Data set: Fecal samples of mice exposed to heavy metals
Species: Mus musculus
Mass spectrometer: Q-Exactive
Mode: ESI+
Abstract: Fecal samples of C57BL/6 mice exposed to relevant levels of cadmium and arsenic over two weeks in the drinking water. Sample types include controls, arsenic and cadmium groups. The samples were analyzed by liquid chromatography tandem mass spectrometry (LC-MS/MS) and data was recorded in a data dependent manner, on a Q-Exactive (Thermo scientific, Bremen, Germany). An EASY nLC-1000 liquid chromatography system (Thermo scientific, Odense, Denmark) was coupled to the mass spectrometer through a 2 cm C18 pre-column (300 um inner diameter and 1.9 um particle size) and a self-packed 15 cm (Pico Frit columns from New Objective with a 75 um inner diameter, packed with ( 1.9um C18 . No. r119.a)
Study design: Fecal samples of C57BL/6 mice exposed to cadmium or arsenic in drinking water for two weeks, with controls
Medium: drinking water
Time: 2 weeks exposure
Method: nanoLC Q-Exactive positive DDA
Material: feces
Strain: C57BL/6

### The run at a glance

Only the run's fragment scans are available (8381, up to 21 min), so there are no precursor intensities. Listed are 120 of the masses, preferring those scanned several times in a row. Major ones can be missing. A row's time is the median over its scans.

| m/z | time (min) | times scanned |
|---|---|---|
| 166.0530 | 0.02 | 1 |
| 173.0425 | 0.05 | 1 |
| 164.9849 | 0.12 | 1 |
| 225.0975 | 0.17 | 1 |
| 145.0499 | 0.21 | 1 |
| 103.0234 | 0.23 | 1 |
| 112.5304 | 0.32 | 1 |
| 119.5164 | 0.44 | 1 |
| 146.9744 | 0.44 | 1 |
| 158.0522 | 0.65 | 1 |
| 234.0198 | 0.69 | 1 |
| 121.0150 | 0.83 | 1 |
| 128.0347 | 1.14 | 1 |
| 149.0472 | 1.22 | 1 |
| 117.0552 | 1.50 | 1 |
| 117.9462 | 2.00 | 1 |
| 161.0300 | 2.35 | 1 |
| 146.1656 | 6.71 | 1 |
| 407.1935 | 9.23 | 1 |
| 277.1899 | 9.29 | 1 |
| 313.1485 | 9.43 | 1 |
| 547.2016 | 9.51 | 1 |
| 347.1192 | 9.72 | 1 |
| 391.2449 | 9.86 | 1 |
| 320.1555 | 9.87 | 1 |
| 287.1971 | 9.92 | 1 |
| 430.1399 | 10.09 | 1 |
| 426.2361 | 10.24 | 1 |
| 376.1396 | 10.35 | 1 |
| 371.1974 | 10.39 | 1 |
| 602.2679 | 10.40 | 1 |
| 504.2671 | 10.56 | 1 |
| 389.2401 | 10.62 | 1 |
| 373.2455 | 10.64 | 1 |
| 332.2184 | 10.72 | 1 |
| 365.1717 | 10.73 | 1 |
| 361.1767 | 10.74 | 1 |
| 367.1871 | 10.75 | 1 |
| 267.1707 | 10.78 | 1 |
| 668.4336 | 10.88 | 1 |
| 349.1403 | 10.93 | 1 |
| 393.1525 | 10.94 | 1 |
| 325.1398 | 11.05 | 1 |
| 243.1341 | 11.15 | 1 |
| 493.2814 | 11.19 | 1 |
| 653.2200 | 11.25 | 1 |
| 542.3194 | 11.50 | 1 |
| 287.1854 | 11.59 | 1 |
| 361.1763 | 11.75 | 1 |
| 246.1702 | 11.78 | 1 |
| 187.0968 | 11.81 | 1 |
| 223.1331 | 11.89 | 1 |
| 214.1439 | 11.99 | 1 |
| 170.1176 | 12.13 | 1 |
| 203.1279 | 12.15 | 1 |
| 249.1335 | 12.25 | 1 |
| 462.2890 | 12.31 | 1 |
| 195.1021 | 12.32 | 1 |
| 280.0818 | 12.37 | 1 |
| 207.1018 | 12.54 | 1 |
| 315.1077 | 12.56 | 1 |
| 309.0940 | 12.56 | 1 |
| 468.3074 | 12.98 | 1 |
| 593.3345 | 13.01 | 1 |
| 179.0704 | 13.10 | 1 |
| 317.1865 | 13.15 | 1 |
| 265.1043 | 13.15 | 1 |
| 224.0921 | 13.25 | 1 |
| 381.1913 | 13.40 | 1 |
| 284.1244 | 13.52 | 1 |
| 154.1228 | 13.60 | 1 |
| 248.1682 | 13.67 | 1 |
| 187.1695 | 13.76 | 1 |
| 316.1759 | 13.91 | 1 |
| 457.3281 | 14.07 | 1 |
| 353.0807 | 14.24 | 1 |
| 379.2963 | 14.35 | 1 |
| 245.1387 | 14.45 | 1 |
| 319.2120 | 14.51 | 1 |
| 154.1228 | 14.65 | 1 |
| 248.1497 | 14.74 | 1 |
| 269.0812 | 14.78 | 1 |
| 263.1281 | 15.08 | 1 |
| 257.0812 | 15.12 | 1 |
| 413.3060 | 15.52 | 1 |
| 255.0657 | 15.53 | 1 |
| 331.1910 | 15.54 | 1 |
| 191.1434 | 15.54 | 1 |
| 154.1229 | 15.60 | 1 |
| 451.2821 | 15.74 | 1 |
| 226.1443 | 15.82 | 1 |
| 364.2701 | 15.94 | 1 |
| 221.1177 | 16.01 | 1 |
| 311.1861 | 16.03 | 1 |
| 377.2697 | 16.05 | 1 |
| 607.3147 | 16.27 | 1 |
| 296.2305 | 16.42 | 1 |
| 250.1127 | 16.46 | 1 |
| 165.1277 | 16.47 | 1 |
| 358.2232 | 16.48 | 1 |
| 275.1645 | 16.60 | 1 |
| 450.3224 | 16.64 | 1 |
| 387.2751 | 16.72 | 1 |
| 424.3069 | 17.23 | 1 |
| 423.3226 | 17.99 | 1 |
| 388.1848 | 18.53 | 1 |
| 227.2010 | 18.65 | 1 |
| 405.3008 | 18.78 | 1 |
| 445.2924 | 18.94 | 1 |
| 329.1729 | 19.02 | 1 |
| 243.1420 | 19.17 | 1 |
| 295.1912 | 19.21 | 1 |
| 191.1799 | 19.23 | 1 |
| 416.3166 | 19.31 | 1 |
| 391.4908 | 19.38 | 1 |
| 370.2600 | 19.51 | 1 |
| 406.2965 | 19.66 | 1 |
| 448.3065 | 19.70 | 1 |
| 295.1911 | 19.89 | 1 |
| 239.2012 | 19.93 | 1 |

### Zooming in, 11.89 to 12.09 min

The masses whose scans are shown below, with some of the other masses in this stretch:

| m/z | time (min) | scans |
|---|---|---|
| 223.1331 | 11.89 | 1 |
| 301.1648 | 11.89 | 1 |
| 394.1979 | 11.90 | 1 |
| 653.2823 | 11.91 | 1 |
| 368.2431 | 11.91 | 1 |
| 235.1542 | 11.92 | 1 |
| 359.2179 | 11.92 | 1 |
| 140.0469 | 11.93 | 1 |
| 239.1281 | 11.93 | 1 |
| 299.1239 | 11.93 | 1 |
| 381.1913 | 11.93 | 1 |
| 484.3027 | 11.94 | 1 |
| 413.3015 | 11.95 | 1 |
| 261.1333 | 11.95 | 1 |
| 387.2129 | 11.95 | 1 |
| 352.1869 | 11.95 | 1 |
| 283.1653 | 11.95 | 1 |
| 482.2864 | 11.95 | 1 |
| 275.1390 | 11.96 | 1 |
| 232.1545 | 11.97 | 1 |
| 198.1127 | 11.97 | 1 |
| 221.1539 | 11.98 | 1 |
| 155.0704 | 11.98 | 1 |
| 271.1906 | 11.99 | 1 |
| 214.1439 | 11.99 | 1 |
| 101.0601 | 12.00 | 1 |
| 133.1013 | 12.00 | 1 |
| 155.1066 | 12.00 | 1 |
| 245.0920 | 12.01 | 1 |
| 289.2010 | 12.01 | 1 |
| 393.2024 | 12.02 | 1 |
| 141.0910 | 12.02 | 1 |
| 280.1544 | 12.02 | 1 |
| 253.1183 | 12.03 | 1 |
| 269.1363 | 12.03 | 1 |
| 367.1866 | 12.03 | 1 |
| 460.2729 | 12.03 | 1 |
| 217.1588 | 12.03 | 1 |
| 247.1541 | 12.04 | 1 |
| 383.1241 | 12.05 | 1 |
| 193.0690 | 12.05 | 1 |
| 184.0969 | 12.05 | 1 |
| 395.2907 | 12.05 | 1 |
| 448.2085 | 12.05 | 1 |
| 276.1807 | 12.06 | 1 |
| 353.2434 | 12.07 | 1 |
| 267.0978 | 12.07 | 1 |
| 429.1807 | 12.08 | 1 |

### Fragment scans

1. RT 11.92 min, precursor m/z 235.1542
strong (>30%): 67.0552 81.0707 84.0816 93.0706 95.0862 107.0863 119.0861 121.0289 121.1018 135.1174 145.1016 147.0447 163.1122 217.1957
By mass alone: 107.0863 C8H11+, 95.0862 C7H11+, 93.0706 C7H9+, 84.0816 C5H10N+, 81.0707 C6H9+, 67.0552 C5H7+. Possible markers: 84.0816 (lysine or pipecolate immonium).

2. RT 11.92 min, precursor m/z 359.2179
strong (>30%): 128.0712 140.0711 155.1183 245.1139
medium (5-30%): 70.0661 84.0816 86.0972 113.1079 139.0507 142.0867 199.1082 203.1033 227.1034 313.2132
C17H31N2O6+; most likely C17H30N2O6 as [M+H]+. No structure assigned. (p = 0.95). Class: Carboxylic acids and derivatives.
Peak formulas, by exact mass:
- 70.0661 = C4H8N+
- 84.0816 = C5H10N+
- 86.0972 = C5H12N+
- 113.1079 = C6H13N2+
- 128.0712 = C6H10NO2+
- 139.0507 = C6H7N2O2+
- 140.0711 = C7H10NO2+
- 142.0867 = C7H12NO2+
- 155.1183 = C8H15N2O+
- 199.1082 = C9H15N2O3+
- 203.1033 = C8H15N2O4+
- 227.1034 = C10H15N2O4+
- 245.1139 = C10H17N2O5+
- 313.2132 = C16H29N2O4+ (CH2O2 lost)

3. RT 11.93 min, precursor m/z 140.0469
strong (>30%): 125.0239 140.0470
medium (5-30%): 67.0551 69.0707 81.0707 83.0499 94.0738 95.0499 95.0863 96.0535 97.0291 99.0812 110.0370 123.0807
Neutral losses: CH2O to 110.0370. By mass alone: 125.0239 C6H5O3+, 97.0291 C5H5O2+, 95.0499 C6H7O+, 83.0499 C5H7O+, 69.0707 C5H9+, 67.0551 C5H7+. Ranked ion formulas (unconfirmed): C3H11NO3P+ 0.12.

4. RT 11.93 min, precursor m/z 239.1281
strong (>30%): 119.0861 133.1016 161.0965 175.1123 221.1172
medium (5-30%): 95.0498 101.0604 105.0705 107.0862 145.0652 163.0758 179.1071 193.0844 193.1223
Neutral losses: H2O to 221.1172, CH2O2 to 193.1223, CH2O2 + H2O to 175.1123, C5H8O4 to 107.0862. By mass alone: 133.1016 C10H13+, 119.0861 C9H11+, 107.0862 C8H11+, 105.0705 C8H9+, 101.0604 C5H9O2+, 95.0498 C6H7O+.

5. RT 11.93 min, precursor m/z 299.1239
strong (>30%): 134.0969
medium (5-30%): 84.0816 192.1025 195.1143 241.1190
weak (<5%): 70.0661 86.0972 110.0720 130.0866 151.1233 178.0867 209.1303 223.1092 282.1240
Ranked ion formulas (unconfirmed): C13H19N2O6+ 0.83. The first would be C13H18N2O6 as [M+H]+. If C13H19N2O6+: fragments: 241.1190 C11H17N2O4+, 223.1092 C11H15N2O3+, 209.1303 C11H17N2O2+, 195.1143 C10H15N2O2+, 192.1025 C11H14NO2+, 134.0969 C9H12N+, 130.0866 C6H12NO2+, 84.0816 C5H10N+.

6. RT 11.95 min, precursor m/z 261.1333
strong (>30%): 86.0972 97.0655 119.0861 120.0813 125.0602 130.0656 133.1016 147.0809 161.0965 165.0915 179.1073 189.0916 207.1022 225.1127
Neutral losses: 2 H2O to 225.1127, 3 H2O to 207.1022. By mass alone: 130.0656 C9H8N+, 125.0602 C7H9O2+, 120.0813 C8H10N+, 97.0655 C6H9O+, 86.0972 C5H12N+. Possible markers: 130.0656 (indole methylene), 120.0813 (phenylalanine immonium), 86.0972 (leucine or isoleucine immonium).

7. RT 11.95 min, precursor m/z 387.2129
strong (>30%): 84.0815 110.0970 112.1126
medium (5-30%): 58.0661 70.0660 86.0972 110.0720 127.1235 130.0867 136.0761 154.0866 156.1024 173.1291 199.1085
Ranked ion formulas (unconfirmed): C18H31N2O7+ 0.51. The first would be C18H30N2O7 as [M+H]+. If C18H31N2O7+: fragment formulas: 199.1085 C9H15N2O3+, 173.1291 C8H17N2O2+, 156.1024 C8H14NO2+, 154.0866 C8H12NO2+, 136.0761 C8H10NO+, 130.0867 C6H12NO2+, 127.1235 C7H15N2+, 112.1126 C7H14N+, 110.0970 C7H12N+, 86.0972 C5H12N+, 84.0815 C5H10N+, 70.0660 C4H8N+, 58.0661 C3H8N+.

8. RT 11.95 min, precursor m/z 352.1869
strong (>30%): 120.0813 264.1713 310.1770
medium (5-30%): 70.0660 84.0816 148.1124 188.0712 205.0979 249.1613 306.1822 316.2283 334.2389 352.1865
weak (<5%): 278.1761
Ion formula probably C17H26N3O5+. (p = 0.83).
Peak formulas, by exact mass:
- 70.0660 = C4H8N+
- 84.0816 = C5H10N+
- 120.0813 = C8H10N+
- 148.1124 = C10H14N+
- 188.0712 = C11H10NO2+
- 205.0979 = C11H13N2O2+
- 249.1613 = C14H21N2O2+
- 264.1713 = C14H22N3O2+ (C3H4O3 lost)
- 278.1761 = C16H24NO3+ (CH2N2O2 lost)
- 306.1822 = C16H24N3O3+ (CH2O2 lost)
- 310.1770 = C15H24N3O4+ (C2H2O lost)
- 352.1865 = C17H26N3O5+ precursor

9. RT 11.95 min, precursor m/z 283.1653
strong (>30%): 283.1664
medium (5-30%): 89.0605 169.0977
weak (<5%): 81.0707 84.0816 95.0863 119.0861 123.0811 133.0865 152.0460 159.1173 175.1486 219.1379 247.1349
Ion formula probably C14H23N2O4+. This spectrum alone may not be enough to confirm it. (p = 0.59).
Peak formulas, by exact mass:
- 81.0707 = C6H9+
- 84.0816 = C5H10N+
- 95.0863 = C7H11+
- 119.0861 = C9H11+
- 123.0811 = C8H11O+
- 159.1173 = C12H15+
- 169.0977 = C8H13N2O2+
- 175.1486 = C13H19+
- 283.1664 = C14H23N2O4+ precursor

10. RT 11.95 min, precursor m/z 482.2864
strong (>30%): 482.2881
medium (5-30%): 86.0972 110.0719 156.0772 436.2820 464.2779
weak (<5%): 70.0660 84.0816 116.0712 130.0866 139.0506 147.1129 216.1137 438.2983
C24H40N3O7+; most likely C24H39N3O7 as [M+H]+. No structure assigned. (p = 0.77). Class: Carboxylic acids and derivatives.
Peak formulas, by exact mass:
- 70.0660 = C4H8N+
- 84.0816 = C5H10N+
- 86.0972 = C5H12N+
- 110.0719 = C5H8N3+
- 116.0712 = C5H10NO2+
- 130.0866 = C6H12NO2+
- 139.0506 = C6H7N2O2+
- 147.1129 = C6H15N2O2+
- 156.0772 = C6H10N3O2+
- 216.1137 = C12H14N3O+
- 436.2820 = C23H38N3O5+ (CH2O2 lost)
- 438.2983 = C23H40N3O5+ (CO2 lost)
- 464.2779 = C24H38N3O6+ (H2O lost)
- 482.2881 = C24H40N3O7+ precursor

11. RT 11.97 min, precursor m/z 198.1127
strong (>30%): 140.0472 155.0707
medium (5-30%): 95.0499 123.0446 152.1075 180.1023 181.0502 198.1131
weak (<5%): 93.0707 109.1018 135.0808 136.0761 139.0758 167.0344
Ion formula C10H16NO3+; adduct and structure open. (p = 1.00).
Peak formulas, by exact mass:
- 95.0499 = C6H7O+
- 123.0446 = C7H7O2+ (C3H9NO lost)
- 140.0472 = C7H8O3+•
- 152.1075 = C9H14NO+ (CH2O2 lost)
- 155.0707 = C8H11O3+ (C2H5N lost)
- 180.1023 = C10H14NO2+ (H2O lost)
- 198.1131 = C10H16NO3+ precursor

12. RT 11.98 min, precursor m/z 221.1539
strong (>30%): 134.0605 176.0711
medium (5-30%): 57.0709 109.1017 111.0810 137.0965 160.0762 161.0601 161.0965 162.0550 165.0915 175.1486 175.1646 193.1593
Ion formula C14H21O2+; adduct and structure open. Much of the strong signal is not assigned to this ion.

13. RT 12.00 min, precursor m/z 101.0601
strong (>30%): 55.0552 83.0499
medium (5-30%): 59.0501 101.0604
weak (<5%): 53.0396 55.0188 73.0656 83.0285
C5H9O2+; most likely C5H8O2 as [M+H]+. No structure assigned. (p = 0.95).
Peak formulas, by exact mass:
- 55.0552 = C4H7+ (CH2O2 lost)
- 59.0501 = C3H7O+ (C2H2O lost)
- 83.0499 = C5H7O+ (H2O lost)
- 101.0604 = C5H9O2+ precursor
Candidates for C5H8O2 [M+H]+, with the chance of each:
- 0.47 5-valerolactone, O=C1CCCCO1
- 0.09 pent-2-enoic acid, CCC=CC(=O)O
- 0.05 4-ethyloxetan-2-one, CCC1CC(=O)O1
- 0.39 something else

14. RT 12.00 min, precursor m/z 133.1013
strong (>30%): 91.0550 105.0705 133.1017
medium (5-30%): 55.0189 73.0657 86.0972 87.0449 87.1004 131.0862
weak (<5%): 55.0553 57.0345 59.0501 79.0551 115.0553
Ion formula C10H13+; adduct and structure open. (p = 1.00).
Peak formulas, by exact mass:
- 55.0553 = C4H7+ (C6H6 lost)
- 79.0551 = C6H7+ (C4H6 lost)
- 91.0550 = C7H7+ (C3H6 lost)
- 105.0705 = C8H9+ (C2H4 lost)
- 133.1017 = C10H13+ precursor

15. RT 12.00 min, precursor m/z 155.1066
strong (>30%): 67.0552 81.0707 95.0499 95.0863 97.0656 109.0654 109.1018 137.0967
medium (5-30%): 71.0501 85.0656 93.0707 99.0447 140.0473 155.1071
C9H15O2+; most likely C9H14O2 as [M+H]+. No structure assigned. (p = 0.82).
Peak formulas, by exact mass:
- 67.0552 = C5H7+ (C4H8O2 lost)
- 71.0501 = C4H7O+ (C5H8O lost)
- 81.0707 = C6H9+ (C3H6O2 lost)
- 85.0656 = C5H9O+ (C4H6O lost)
- 93.0707 = C7H9+ (C2H6O2 lost)
- 95.0499 = C6H7O+ (C3H8O lost)
- 95.0863 = C7H11+ (C2H4O2 lost)
- 97.0656 = C6H9O+ (C3H6O lost)
- 99.0447 = C5H7O2+ (C4H8 lost)
- 109.0654 = C7H9O+ (C2H6O lost)
- 109.1018 = C8H13+ (CH2O2 lost)
- 137.0967 = C9H13O+ (H2O lost)
- 155.1071 = C9H15O2+ precursor
Candidates for C9H14O2 [M+H]+, with the chance of each:
- 0.21 5-pent-1-enyloxolan-2-one, CCCC=CC1CCC(=O)O1
- 0.79 something else

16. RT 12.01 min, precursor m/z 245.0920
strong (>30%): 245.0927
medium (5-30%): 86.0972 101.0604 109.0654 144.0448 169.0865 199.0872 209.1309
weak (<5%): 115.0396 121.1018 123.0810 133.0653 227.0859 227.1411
Ion formula probably C13H13N2O3+. (p = 0.59).
Peak formulas, by exact mass:
- 101.0604 = C5H9O2+
- 109.0654 = C7H9O+
- 115.0396 = C5H7O3+
- 133.0653 = C9H9O+
- 144.0448 = C9H6NO+
- 199.0872 = C12H11N2O+ (CH2O2 lost)
- 245.0927 = C13H13N2O3+ precursor

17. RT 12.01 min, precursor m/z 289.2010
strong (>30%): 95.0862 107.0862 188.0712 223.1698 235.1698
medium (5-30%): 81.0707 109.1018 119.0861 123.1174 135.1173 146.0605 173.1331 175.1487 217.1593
Neutral losses: 3 H2O to 235.1698. By mass alone: 173.1331 C13H17+, 123.1174 C9H15+, 119.0861 C9H11+, 109.1018 C8H13+, 107.0862 C8H11+, 95.0862 C7H11+, 81.0707 C6H9+.

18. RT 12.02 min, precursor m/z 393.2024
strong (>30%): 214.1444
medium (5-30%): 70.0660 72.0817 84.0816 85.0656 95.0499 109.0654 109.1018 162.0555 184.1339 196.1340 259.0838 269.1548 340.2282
[M+H]+ of C20H28N2O6, probably COC(=O)c1ccccc1NC(=O)C(CC(=O)O)NC1CCOC(C(C)C)C1. (p = 0.71).
Peak formulas, by exact mass:
- 70.0660 = C4H8N+
- 72.0817 = C4H10N+
- 84.0816 = C5H10N+
- 85.0656 = C5H9O+
- 95.0499 = C6H7O+
- 109.0654 = C7H9O+
- 109.1018 = C8H13+
- 162.0555 = C9H8NO2+
- 184.1339 = C10H18NO2+
- 196.1340 = C11H18NO2+
- 214.1444 = C11H20NO3+ from *C(CC(=O)O)NC1CCOC(C(C)C)C1
- 269.1548 = C18H21O2+
Candidates for C20H28N2O6 [M+H]+, with the chance of each:
- 0.71 COC(=O)c1ccccc1NC(=O)C(CC(=O)O)NC1CCOC(C(C)C)C1
- 0.29 something else

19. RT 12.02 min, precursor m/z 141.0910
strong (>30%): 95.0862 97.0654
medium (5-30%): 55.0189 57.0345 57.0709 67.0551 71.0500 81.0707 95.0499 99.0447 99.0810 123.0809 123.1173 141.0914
Ion formula C8H13O2+; adduct and structure open. (p = 1.00).
Peak formulas, by exact mass:
- 55.0189 = C3H3O+ (C5H10O lost)
- 57.0345 = C3H5O+ (C5H8O lost)
- 57.0709 = C4H9+ (C4H4O2 lost)
- 67.0551 = C5H7+ (C3H6O2 lost)
- 71.0500 = C4H7O+ (C4H6O lost)
- 81.0707 = C6H9+ (C2H4O2 lost)
- 95.0499 = C6H7O+ (C2H6O lost)
- 95.0862 = C7H11+ (CH2O2 lost)
- 97.0654 = C6H9O+ (C2H4O lost)
- 99.0447 = C5H7O2+ (C3H6 lost)
- 99.0810 = C6H11O+ (C2H2O lost)
- 123.0809 = C8H11O+ (H2O lost)
- 141.0914 = C8H13O2+ precursor

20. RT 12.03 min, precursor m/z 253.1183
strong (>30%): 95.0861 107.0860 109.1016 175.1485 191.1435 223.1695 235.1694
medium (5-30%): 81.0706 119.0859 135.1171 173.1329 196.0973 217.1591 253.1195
Ion formula C12H17N2O4+; adduct and structure open. A better scan would help confirm this.

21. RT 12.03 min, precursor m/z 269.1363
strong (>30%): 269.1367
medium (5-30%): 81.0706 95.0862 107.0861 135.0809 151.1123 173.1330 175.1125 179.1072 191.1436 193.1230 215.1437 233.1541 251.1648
By mass alone: 107.0861 C8H11+, 95.0862 C7H11+, 81.0706 C6H9+.

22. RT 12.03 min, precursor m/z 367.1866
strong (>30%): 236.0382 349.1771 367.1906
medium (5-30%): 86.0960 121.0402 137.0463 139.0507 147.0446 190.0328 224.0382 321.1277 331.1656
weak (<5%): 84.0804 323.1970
Neutral losses: H2O to 349.1771. By mass alone: 139.0507 C6H7N2O2+, 137.0463 C5H5N4O+.

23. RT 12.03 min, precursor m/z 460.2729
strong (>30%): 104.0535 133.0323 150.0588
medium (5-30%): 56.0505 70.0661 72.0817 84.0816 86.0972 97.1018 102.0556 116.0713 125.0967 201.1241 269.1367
C23H42NO6S+; most likely C23H41NO6S as [M+H]+. No structure assigned. (p = 0.71). Class: Carboxylic acids and derivatives.
Peak formulas, by exact mass:
- 56.0505 = C3H6N+
- 70.0661 = C4H8N+
- 72.0817 = C4H10N+
- 84.0816 = C5H10N+
- 86.0972 = C5H12N+
- 97.1018 = C7H13+
- 102.0556 = C4H8NO2+
- 104.0535 = C4H10NS+
- 116.0713 = C5H10NO2+
- 125.0967 = C8H13O+
- 133.0323 = C5H9O2S+
- 150.0588 = C5H12NO2S+

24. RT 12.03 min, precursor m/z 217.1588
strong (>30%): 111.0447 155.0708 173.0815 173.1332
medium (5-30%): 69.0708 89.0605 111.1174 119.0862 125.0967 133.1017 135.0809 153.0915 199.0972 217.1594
Ion formula probably C15H21O+. Much of the strong signal is not assigned to this ion.

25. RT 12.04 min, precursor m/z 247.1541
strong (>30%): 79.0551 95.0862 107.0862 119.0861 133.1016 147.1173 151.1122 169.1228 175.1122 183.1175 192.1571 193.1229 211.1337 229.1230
Neutral losses: 2 H2O to 211.1337, 3 H2O to 193.1229. By mass alone: 107.0862 C8H11+, 95.0862 C7H11+, 79.0551 C6H7+.

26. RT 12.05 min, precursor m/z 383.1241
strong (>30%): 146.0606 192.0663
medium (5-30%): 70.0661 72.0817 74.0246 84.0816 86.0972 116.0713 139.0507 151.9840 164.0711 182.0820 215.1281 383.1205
Ion formula probably C20H19N2O6+. A better scan would help confirm this. (p = 0.63).
Peak formulas, by exact mass:
- 70.0661 = C4H8N+
- 72.0817 = C4H10N+
- 74.0246 = C2H4NO2+
- 84.0816 = C5H10N+
- 116.0713 = C5H10NO2+
- 139.0507 = C6H7N2O2+
- 146.0606 = C9H8NO+
- 164.0711 = C9H10NO2+
- 182.0820 = C9H12NO3+
- 192.0663 = C10H10NO3+

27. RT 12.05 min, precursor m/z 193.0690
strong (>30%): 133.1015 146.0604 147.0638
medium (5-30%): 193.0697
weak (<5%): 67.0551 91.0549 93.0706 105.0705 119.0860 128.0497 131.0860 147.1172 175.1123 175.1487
C10H10NO3+; most likely C10H9NO3 as [M+H]+. No structure assigned. The selected precursor is its M+1 isotope peak. (p = 0.78)

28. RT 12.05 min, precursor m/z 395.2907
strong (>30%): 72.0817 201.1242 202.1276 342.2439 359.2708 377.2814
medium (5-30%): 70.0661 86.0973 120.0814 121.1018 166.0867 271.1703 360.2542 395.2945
C22H39N2O4+; most likely C22H38N2O4 as [M+H]+. No structure assigned. (p = 0.92).
Peak formulas, by exact mass:
- 70.0661 = C4H8N+
- 72.0817 = C4H10N+
- 86.0973 = C5H12N+
- 120.0814 = C8H10N+
- 121.1018 = C9H13+
- 166.0867 = C9H12NO2+
- 201.1242 = C9H17N2O3+
- 342.2439 = C22H32NO2+ (2 H2O + NH3 lost)
- 359.2708 = C22H35N2O2+ (2 H2O lost)
- 360.2542 = C22H34NO3+ (H2O + NH3 lost)
- 377.2814 = C22H37N2O3+ (H2O lost)
- 395.2945 = C22H39N2O4+ precursor

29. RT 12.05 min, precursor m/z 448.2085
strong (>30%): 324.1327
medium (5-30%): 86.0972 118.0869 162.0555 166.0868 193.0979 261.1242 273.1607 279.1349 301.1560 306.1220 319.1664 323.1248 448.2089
Neutral losses: C5H7NO3 to 319.1664. Ranked ion formulas (unconfirmed): C22H30N3O7+ 0.84. The first would be C22H29N3O7 as [M+H]+. If C22H30N3O7+: fragment formulas: 323.1248 C15H19N2O6+, 319.1664 C17H23N2O4+, 301.1560 C17H21N2O3+, 279.1349 C14H19N2O4+, 273.1607 C16H21N2O2+, 261.1242 C14H17N2O3+, 193.0979 C10H13N2O2+, 166.0868 C9H12NO2+, 162.0555 C9H8NO2+, 118.0869 C5H12NO2+, 86.0972 C5H12N+.

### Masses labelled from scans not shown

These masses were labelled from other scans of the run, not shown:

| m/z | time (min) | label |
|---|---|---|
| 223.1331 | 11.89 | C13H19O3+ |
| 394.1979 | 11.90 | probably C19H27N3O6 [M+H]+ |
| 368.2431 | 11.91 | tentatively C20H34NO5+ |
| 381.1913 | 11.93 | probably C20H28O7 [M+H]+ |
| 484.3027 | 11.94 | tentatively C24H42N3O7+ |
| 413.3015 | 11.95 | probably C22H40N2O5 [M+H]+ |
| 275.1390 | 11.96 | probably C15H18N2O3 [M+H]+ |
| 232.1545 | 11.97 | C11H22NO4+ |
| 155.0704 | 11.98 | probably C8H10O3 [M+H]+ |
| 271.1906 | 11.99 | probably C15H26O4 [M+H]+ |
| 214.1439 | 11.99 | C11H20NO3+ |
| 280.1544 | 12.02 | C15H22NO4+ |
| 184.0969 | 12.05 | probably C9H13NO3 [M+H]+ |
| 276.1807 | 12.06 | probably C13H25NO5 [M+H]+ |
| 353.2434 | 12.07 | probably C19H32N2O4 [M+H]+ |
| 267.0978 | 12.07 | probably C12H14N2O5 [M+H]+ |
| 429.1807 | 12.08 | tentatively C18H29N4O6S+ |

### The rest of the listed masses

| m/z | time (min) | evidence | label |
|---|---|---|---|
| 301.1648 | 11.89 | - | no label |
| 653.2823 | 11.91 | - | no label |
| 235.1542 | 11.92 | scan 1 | no label |
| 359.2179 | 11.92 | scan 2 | probably C17H30N2O6 [M+H]+ |
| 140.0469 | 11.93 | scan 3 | no label |
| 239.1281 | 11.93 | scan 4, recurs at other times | no label (perhaps background, or a peak's tail) |
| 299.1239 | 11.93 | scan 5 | no label |
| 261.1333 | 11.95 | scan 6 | no label |
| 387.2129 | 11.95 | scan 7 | no label |
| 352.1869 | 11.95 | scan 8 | tentatively C17H26N3O5+ |
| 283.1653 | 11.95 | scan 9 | tentatively C14H23N2O4+ |
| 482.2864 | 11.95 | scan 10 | probably C24H39N3O7 [M+H]+ |
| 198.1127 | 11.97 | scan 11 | C10H16NO3+ |
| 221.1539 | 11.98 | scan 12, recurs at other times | probably C14H21O2+ (the spectrum may be mixed) (perhaps background, or a peak's tail) |
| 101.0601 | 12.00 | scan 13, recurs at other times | probably C5H8O2 [M+H]+ (perhaps background, or a peak's tail) |
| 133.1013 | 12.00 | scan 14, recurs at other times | C10H13+ (perhaps background, or a peak's tail) |
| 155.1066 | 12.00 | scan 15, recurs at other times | probably C9H14O2 [M+H]+ (perhaps background, or a peak's tail) |
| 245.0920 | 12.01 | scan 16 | tentatively C13H13N2O3+ |
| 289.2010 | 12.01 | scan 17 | no label |
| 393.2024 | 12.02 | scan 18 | likely COC(=O)c1ccccc1NC(=O)C(CC(=O)O)NC1CCOC(C(C)C)C1, C20H28N2O6 [M+H]+ |
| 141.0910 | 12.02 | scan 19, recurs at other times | C8H13O2+ (perhaps background, or a peak's tail) |
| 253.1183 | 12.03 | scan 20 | probably C12H17N2O4+ |
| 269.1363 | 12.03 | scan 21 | no label |
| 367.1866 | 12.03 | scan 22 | no label |
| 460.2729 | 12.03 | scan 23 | probably C23H41NO6S [M+H]+ |
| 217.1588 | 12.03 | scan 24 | tentatively C15H21O+ (the spectrum may be mixed) |
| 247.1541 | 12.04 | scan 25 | no label |
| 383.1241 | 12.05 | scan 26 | tentatively C20H19N2O6+ |
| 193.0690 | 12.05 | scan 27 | perhaps an isotope peak of C10H10NO3+ |
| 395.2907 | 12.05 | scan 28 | probably C22H38N2O4 [M+H]+ |
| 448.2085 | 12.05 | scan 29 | no label |